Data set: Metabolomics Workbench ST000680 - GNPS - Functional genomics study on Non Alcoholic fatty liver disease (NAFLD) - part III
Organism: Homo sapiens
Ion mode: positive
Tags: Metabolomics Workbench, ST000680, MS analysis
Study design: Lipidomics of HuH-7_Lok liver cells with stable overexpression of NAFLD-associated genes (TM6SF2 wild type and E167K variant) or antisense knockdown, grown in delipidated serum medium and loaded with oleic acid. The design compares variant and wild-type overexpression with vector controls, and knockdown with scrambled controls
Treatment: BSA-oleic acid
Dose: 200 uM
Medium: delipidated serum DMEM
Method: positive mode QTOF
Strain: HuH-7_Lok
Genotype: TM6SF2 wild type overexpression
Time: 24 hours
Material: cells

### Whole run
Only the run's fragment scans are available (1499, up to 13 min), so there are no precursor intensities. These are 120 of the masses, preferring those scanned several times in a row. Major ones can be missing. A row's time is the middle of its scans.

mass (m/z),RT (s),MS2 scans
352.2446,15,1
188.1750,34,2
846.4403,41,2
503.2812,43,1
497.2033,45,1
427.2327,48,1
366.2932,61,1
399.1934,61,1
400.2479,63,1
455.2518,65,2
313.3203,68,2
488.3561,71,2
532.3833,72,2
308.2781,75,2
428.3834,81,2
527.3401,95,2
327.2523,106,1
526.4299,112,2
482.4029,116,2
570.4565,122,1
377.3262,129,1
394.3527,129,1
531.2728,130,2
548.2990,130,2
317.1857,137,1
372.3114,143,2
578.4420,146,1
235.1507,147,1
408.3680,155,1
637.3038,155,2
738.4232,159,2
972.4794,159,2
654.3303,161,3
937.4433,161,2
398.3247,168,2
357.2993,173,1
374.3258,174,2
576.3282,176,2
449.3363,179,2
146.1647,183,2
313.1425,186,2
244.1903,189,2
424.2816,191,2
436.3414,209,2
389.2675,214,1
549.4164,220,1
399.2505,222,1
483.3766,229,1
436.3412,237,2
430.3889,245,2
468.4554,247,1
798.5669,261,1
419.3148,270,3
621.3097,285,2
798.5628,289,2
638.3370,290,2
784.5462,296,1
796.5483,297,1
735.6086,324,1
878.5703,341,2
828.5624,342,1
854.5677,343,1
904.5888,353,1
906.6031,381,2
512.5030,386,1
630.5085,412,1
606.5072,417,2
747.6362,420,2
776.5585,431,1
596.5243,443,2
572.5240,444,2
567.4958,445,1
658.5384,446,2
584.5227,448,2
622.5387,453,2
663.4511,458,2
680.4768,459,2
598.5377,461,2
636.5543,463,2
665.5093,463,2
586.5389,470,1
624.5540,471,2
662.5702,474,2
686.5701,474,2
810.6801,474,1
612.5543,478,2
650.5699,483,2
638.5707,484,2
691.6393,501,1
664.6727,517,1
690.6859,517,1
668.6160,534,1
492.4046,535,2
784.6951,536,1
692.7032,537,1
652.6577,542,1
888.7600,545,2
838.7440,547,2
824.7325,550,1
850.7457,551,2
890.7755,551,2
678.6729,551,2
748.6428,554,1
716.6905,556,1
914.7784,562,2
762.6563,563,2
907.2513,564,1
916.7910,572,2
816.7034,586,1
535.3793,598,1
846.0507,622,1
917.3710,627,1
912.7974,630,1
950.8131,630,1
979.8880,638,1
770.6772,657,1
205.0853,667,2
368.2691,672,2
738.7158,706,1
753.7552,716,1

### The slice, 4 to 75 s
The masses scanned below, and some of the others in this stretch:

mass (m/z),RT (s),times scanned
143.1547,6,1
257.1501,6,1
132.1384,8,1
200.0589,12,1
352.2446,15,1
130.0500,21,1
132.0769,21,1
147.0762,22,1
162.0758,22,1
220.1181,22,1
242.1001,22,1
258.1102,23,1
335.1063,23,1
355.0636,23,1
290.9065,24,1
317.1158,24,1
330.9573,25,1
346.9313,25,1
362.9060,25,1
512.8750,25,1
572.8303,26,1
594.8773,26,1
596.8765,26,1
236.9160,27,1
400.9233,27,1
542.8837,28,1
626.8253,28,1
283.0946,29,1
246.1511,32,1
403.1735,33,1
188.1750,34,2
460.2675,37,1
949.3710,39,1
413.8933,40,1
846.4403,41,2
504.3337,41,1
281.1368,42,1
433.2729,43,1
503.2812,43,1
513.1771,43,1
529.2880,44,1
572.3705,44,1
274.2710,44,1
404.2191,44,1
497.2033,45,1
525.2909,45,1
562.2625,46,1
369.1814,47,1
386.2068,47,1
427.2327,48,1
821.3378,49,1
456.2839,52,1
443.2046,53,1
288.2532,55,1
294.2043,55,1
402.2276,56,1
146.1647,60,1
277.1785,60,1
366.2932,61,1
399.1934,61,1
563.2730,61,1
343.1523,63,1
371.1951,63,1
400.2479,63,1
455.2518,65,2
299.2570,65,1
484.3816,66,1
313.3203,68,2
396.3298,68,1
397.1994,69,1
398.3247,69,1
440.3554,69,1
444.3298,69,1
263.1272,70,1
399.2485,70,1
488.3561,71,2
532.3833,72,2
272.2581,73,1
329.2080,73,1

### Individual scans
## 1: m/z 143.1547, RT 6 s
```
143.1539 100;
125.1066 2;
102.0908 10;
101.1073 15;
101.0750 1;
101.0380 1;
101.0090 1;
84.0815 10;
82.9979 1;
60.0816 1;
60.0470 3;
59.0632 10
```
Ion C8H19N2+, likely [M+H]+ of C8H18N2; structure open.

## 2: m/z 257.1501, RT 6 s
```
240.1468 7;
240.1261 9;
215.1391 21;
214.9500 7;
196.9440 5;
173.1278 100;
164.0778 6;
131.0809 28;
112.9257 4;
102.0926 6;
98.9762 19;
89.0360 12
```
Neutral losses: C2H2O to 215.1391. Tentative formulas, best first: C12H21N2O4+ 0.55. The first would be C12H20N2O4 as [M+H]+. If C12H21N2O4+: fragment formulas: 215.1391 C10H19N2O3+, 173.1278 C8H17N2O2+, 131.0809 C5H11N2O2+.

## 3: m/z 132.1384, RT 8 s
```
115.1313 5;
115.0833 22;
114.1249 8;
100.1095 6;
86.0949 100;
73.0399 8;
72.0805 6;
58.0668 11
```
Fragments with one fitting formula: 72.0805 C4H10N+.

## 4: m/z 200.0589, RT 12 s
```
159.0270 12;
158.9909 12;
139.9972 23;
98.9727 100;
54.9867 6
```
Reads as calcium adduct ion (CaC7H14NO3+).

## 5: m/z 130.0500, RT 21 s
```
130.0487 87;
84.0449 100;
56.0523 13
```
Ion formula C5H8NO3+; adduct and structure open. Possibly formed in the source.
Assigned peaks: 130.0487 C5H8NO3+ (precursor); 84.0449 C4H6NO+ (CH2O2 lost)

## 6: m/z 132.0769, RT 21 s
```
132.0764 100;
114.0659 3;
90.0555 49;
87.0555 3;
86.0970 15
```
Putatively Creatine (C4H9N3O2, [M+H]+): N(C)(CC(=O)O)C(=N)N.
Assigned peaks: 132.0764 C4H10N3O2+ (precursor); 114.0659 C4H8N3O+ (H2O lost); 90.0555 C3H8NO2+ (CH2N2 lost); 87.0555 C3H7N2O+ (CH3NO lost)

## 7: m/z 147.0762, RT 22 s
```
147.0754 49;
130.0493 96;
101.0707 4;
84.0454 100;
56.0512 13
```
[M+H]+ of Glutamine (C5H10N2O3); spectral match. N=C(O)CCC(N)C(=O)O No standard was run, so an isomer is possible.
Assigned peaks: 147.0754 C5H11N2O3+ (precursor); 130.0493 C5H8NO3+ (NH3 lost); 101.0707 C4H9N2O+ (CH2O2 lost); 84.0454 C4H6NO+ (CH5NO2 lost)

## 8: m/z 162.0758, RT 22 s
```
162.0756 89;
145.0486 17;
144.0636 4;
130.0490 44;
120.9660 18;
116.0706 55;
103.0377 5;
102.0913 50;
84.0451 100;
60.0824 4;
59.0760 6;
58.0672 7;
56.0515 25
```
Level 3: C6H11NO4 | [M+H]+ | Glutamic acid gamma methyl ester or isomer | COC(=O)CCC(N)C(=O)O.
Assigned peaks: 162.0756 C6H12NO4+ (precursor); 145.0486 C6H9O4+ (NH3 lost); 130.0490 C5H8NO3+ (CH4O lost); 116.0706 C5H10NO2+ (CH2O2 lost); 103.0377 C4H7O3+ (C2H5NO lost); 84.0451 C4H6NO+ (C2H6O3 lost)

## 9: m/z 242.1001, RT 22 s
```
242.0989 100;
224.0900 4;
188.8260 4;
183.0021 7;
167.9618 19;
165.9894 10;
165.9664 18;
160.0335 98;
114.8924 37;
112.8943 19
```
[M+Na]+ of C9H17NO5, probably pantothenic acid, CC(C)(CO)C(O)C(=O)NCCC(=O)O. Another ion of the same compound would help confirm this.
Assigned peaks: 242.0989 C9H17NNaO5+ (precursor); 224.0900 C9H15NNaO4+ (H2O lost)

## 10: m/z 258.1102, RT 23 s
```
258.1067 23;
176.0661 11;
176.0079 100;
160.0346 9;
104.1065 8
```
Tentative composition C8H21NO6P+. A better scan would help confirm this.

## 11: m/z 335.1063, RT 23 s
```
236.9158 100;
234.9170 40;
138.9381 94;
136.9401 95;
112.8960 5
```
Tentative composition C16H19N2O4S+. Some main peaks are unassigned, so the spectrum may be mixed.

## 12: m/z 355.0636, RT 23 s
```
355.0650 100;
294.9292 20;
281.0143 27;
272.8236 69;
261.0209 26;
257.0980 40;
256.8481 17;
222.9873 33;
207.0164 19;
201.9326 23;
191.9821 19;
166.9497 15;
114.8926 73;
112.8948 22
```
Reads as inorganic or metal-containing ion.

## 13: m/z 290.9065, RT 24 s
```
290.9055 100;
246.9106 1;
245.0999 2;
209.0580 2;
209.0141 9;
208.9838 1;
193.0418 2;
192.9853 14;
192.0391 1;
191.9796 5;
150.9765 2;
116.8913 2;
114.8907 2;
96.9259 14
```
Reads as inorganic or metal-containing ion.

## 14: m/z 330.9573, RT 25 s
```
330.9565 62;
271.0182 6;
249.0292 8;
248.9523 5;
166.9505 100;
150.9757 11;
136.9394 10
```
Reads as inorganic or metal-containing ion.

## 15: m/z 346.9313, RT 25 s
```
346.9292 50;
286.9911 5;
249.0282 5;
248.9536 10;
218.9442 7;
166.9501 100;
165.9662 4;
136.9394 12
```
Reads as inorganic or metal-containing ion.

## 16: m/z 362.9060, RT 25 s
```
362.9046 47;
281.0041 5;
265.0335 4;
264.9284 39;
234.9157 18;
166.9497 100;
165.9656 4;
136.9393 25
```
Reads as inorganic or metal-containing ion.

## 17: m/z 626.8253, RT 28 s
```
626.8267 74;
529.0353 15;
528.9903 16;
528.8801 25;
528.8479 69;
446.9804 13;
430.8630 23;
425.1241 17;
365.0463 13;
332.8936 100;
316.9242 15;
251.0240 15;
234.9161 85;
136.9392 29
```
Reads as inorganic or metal-containing ion. A better scan would help confirm this.

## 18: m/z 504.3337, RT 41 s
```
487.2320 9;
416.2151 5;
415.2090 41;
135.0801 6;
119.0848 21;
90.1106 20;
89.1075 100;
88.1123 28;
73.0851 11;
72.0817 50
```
Fragments with one fitting formula: 89.1075 C4H13N2+, 88.1123 C5H14N+, 72.0817 C4H10N+.

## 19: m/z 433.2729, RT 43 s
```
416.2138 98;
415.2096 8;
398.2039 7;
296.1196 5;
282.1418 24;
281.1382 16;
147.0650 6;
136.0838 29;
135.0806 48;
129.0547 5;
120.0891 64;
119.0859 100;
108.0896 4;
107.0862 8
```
Fragments with one fitting formula: 119.0859 C9H11+, 107.0862 C8H11+.

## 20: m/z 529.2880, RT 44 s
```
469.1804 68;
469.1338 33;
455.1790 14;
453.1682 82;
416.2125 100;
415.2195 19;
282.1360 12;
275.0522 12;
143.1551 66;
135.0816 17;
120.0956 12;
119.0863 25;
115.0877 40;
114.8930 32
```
Fragments with one fitting formula: 143.1551 C8H19N2+, 119.0863 C9H11+, 115.0877 C5H11N2O+.

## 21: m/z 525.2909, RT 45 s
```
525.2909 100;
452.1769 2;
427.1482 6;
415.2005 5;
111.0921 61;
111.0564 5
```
Fragments with one fitting formula: 111.0921 C6H11N2+, 111.0564 C5H7N2O+.

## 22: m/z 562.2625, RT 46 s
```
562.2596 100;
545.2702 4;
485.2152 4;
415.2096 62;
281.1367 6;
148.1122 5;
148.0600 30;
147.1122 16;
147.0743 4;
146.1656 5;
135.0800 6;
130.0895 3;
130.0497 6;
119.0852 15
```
Fragments with one fitting formula: 148.1122 C10H14N+, 147.1122 C6H15N2O2+, 146.1656 C7H20N3+, 130.0497 C5H8NO3+, 119.0852 C9H11+.

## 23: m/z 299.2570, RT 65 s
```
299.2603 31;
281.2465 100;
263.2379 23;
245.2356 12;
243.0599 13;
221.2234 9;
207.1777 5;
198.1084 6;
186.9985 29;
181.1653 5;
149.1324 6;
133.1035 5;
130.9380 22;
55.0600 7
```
Ion C18H35O3+, likely [M+H]+ of C18H34O3; structure open. A better scan would help confirm this.
Assigned peaks: 299.2603 C18H35O3+ (precursor); 281.2465 C18H33O2+ (H2O lost); 263.2379 C18H31O+ (2 H2O lost); 149.1324 C11H17+
Structure candidates for C18H34O3 [M+H]+, most likely first: FA 18:1+1O, CCCCCCCCC1OC1CCCCCCCC(=O)O: 0.35; 12-Oxooctadecanoic acid, CCCCCCC(=O)CCCCCCCCCCC(=O)O: 0.04; something else: 0.61

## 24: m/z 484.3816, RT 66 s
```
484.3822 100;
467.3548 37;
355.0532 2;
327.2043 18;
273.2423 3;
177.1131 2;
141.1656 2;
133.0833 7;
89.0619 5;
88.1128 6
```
Ion C24H54NO8+, likely [M+NH4]+ of C24H50O8; structure open. A better scan would help confirm this.
Assigned peaks: 484.3822 C24H54NO8+ (precursor); 467.3548 C24H51O8+ (NH3 lost); 177.1131 C8H17O4+
Structure candidates for C24H50O8 [M+NH4]+, most likely first: CCCCCCCCCCOCCOCCOCCOCCOCCOCCOCCO: 0.43; something else: 0.57

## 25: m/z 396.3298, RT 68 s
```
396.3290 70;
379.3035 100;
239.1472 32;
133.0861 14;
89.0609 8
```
[M+NH4]+ of C20H42O6; a weak lead is 2-[2-[2-[2-(2-decoxyethoxy)ethoxy]ethoxy]ethoxy]ethanol, CCCCCCCCCCOCCOCCOCCOCCOCCO or something close to it.
Assigned peaks: 396.3290 C20H46NO6+ (precursor); 379.3035 C20H43O6+ (NH3 lost); 239.1472 C10H23O6+ (C10H23N lost); 133.0861 C6H13O3+; 89.0609 C4H9O2+
Structure candidates for C20H42O6 [M+NH4]+, most likely first: 2-[2-[2-[2-(2-decoxyethoxy)ethoxy]ethoxy]ethoxy]ethanol, CCCCCCCCCCOCCOCCOCCOCCOCCO: 0.35; CC(C)CCCCCCCOCCOCCOCCOCCOCCO: 0.11; CCCCCCC(C)CCOCCOCCOCCOCCOCCO: 0.05; CCCCC(C)CCCCOCCOCCOCCOCCOCCO: 0.05; CCCCCCCC(C)COCCOCCOCCOCCOCCO: 0.05; something else: 0.39

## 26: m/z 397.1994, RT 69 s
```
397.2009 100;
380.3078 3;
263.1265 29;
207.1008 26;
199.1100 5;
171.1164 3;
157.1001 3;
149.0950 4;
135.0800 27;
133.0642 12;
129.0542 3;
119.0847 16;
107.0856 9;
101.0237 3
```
Tentative composition C24H29O5+.
Assigned peaks: 397.2009 C24H29O5+ (precursor); 263.1265 C15H19O4+ (C9H10O lost); 207.1008 C12H15O3+ (C12H14O2 lost); 199.1100 C14H15O+ (C10H14O4 lost); 171.1164 C13H15+; 157.1001 C12H13+; 149.0950 C10H13O+; 135.0800 C9H11O+; 133.0642 C9H9O+; 129.0542 C6H9O3+; 119.0847 C9H11+; 107.0856 C8H11+; 101.0237 C4H5O3+
Structure candidates for C24H30O6 [M+H-H2O]+, most likely first: Dimethyldibenzylidene sorbitol, Cc1ccc(C2OC3COC(c4ccc(C)c(C)c4)OC3C(C(O)CO)O2)cc1C: 0.10; Cc1cc(C)cc(C2OC3COC(c4cc(C)cc(C)c4)OC3C(C(O)CO)O2)c1: 0.03; something else: 0.87

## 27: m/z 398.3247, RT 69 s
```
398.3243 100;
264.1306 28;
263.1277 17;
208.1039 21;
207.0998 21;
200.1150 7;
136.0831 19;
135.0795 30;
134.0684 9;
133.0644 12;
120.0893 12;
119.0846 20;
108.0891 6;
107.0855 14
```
Tentative composition C23H44NO4+.

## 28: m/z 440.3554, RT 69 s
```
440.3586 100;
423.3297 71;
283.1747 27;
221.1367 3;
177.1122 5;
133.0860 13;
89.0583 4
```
[M+NH4]+ of C22H46O7; a weak lead is CCCCCCCCCCOCCOCCOCCOCCOCCOCCO or something close to it. Class: Organooxygen compounds.
Assigned peaks: 440.3586 C22H50NO7+ (precursor); 423.3297 C22H47O7+ (NH3 lost); 283.1747 C12H27O7+ (C10H23N lost); 221.1367 C10H21O5+; 177.1122 C8H17O4+; 133.0860 C6H13O3+

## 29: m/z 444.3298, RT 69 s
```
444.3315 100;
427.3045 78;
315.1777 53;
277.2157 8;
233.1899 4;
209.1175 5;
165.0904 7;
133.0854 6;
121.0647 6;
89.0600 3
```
[M+NH4]+ of C24H42O6, probably CC(C)(C)CC(C)(C)c1ccc(OCCOCCOCCOCCOCCO)cc1. Class: Benzene and substituted derivatives.
Assigned peaks: 444.3315 C24H46NO6+ (precursor); 427.3045 C24H43O6+ (NH3 lost); 315.1777 C16H27O6+ (piece *c1ccc(OCCOCCOCCOCCOCCO)cc1); 233.1899 C16H25O+ (piece *CCOc1ccc(C(C)(C)CC(C)(C)C)cc1); 209.1175 C12H17O3+; 165.0904 C10H13O2+; 121.0647 C8H9O+
Structure candidates for C24H42O6 [M+NH4]+, most likely first: CC(C)(C)CC(C)(C)c1ccc(OCCOCCOCCOCCOCCO)cc1: 0.74; CCCCCC(C)(C)c1ccc(OCCOCCOCCOCCOCCO)cc1: 0.05; something else: 0.21

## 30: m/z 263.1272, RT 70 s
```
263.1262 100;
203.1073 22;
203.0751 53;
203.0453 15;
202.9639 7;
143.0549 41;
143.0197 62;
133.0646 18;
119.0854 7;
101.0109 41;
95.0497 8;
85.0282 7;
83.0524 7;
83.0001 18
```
Tentative composition C15H19O4+. A better scan would help confirm this.

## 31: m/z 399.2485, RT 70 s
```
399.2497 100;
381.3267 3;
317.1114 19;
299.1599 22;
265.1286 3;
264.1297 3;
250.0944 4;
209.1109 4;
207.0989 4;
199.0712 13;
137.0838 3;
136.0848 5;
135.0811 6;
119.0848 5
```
[M+H]+ of C18H39O7P, probably Tri(butoxyethyl)phosphate, CCCCOCCOP(=O)(OCCOCCCC)OCCOCCCC.

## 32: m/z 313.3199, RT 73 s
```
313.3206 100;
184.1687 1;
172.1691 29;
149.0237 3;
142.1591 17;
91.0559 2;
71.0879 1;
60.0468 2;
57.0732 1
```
Ion C19H41N2O+, likely [M+H]+ of C19H40N2O; structure open. Class: Carboxylic acids and derivatives.
Assigned peaks: 313.3206 C19H41N2O+ (precursor); 184.1687 C11H22NO+ (C8H19N lost); 172.1691 C10H22NO+ (C9H19N lost); 142.1591 C9H20N+ (C10H21NO lost)

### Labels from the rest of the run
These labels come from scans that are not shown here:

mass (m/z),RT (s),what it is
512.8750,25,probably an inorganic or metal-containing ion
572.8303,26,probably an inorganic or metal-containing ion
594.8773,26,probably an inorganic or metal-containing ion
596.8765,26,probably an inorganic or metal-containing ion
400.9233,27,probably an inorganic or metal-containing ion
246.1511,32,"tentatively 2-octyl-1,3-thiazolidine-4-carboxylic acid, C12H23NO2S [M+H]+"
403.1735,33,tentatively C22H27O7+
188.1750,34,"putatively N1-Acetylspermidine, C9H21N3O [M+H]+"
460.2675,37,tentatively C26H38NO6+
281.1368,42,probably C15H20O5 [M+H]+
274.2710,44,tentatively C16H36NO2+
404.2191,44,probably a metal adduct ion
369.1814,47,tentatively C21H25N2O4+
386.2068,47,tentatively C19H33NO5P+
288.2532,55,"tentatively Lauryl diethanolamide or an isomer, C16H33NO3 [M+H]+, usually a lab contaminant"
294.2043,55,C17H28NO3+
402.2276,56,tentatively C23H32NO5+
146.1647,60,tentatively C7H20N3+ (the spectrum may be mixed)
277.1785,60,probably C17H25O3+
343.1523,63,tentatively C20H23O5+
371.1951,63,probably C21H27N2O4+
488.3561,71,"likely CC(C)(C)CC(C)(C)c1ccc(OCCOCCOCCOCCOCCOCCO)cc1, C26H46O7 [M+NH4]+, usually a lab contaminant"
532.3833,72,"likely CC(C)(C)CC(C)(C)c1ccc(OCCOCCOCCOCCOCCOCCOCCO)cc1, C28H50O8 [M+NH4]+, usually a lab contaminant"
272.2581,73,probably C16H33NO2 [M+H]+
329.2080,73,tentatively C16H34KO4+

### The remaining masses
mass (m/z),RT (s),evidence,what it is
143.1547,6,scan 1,probably C8H18N2 [M+H]+
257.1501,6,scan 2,no label
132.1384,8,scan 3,no label
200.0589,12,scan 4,probably a calcium adduct ion
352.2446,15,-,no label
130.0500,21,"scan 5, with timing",probably [M+H-NH3]+ of the molecule that gives 147.0762 (putatively Glutamine)
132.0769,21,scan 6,"putatively Creatine, C4H9N3O2 [M+H]+"
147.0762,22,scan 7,"putatively Glutamine, C5H10N2O3 [M+H]+"
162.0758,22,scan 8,"tentatively Glutamic acid gamma methyl ester or an isomer, C6H11NO4 [M+H]+"
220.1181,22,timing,probably [M+H]+ of the molecule that gives 242.1001 (likely pantothenic acid)
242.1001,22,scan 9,"likely pantothenic acid, C9H17NO5 [M+Na]+"
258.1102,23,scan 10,tentatively C8H21NO6P+
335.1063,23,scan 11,tentatively C16H19N2O4S+ (the spectrum may be mixed)
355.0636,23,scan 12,probably an inorganic or metal-containing ion
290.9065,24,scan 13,probably an inorganic or metal-containing ion
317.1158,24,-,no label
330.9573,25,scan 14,probably an inorganic or metal-containing ion
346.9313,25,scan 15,probably an inorganic or metal-containing ion
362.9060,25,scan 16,probably an inorganic or metal-containing ion
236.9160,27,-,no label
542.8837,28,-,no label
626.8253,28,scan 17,probably an inorganic or metal-containing ion
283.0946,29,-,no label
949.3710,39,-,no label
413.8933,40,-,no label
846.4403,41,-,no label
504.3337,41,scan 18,no label
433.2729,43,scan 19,no label
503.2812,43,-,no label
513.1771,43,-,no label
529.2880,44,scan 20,no label
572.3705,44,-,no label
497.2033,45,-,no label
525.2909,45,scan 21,no label
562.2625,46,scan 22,no label
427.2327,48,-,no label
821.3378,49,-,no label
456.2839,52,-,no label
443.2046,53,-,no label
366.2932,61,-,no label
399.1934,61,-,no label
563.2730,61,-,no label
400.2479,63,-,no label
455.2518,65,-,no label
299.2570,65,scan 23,probably C18H34O3 [M+H]+
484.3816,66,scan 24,"probably C24H50O8 [M+NH4]+, in a PEG-type series, so probably a contaminant"
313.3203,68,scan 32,probably C19H40N2O [M+H]+
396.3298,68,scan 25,"tentatively 2-[2-[2-[2-(2-decoxyethoxy)ethoxy]ethoxy]ethoxy]ethanol or an isomer, C20H42O6 [M+NH4]+, usually a lab contaminant"
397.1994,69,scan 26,tentatively C24H29O5+
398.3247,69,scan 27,tentatively C23H44NO4+
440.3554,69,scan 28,"tentatively CCCCCCCCCCOCCOCCOCCOCCOCCOCCO or an isomer, C22H46O7 [M+NH4]+, usually a lab contaminant"
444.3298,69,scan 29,"likely CC(C)(C)CC(C)(C)c1ccc(OCCOCCOCCOCCOCCO)cc1, C24H42O6 [M+NH4]+, usually a lab contaminant"
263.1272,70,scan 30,tentatively C15H19O4+
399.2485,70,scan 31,"likely Tri(butoxyethyl)phosphate, C18H39O7P [M+H]+, usually a lab contaminant"

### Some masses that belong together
- At 22 s, 2 masses probably come from one molecule, putatively Glutamine (C5H10N2O3): 147.0762 [M+H]+ and 130.0500 [M+H-NH3]+.
- At 22 s, 2 masses probably come from one molecule, likely pantothenic acid (C9H17NO5): 242.1001 [M+Na]+ and 220.1181 [M+H]+.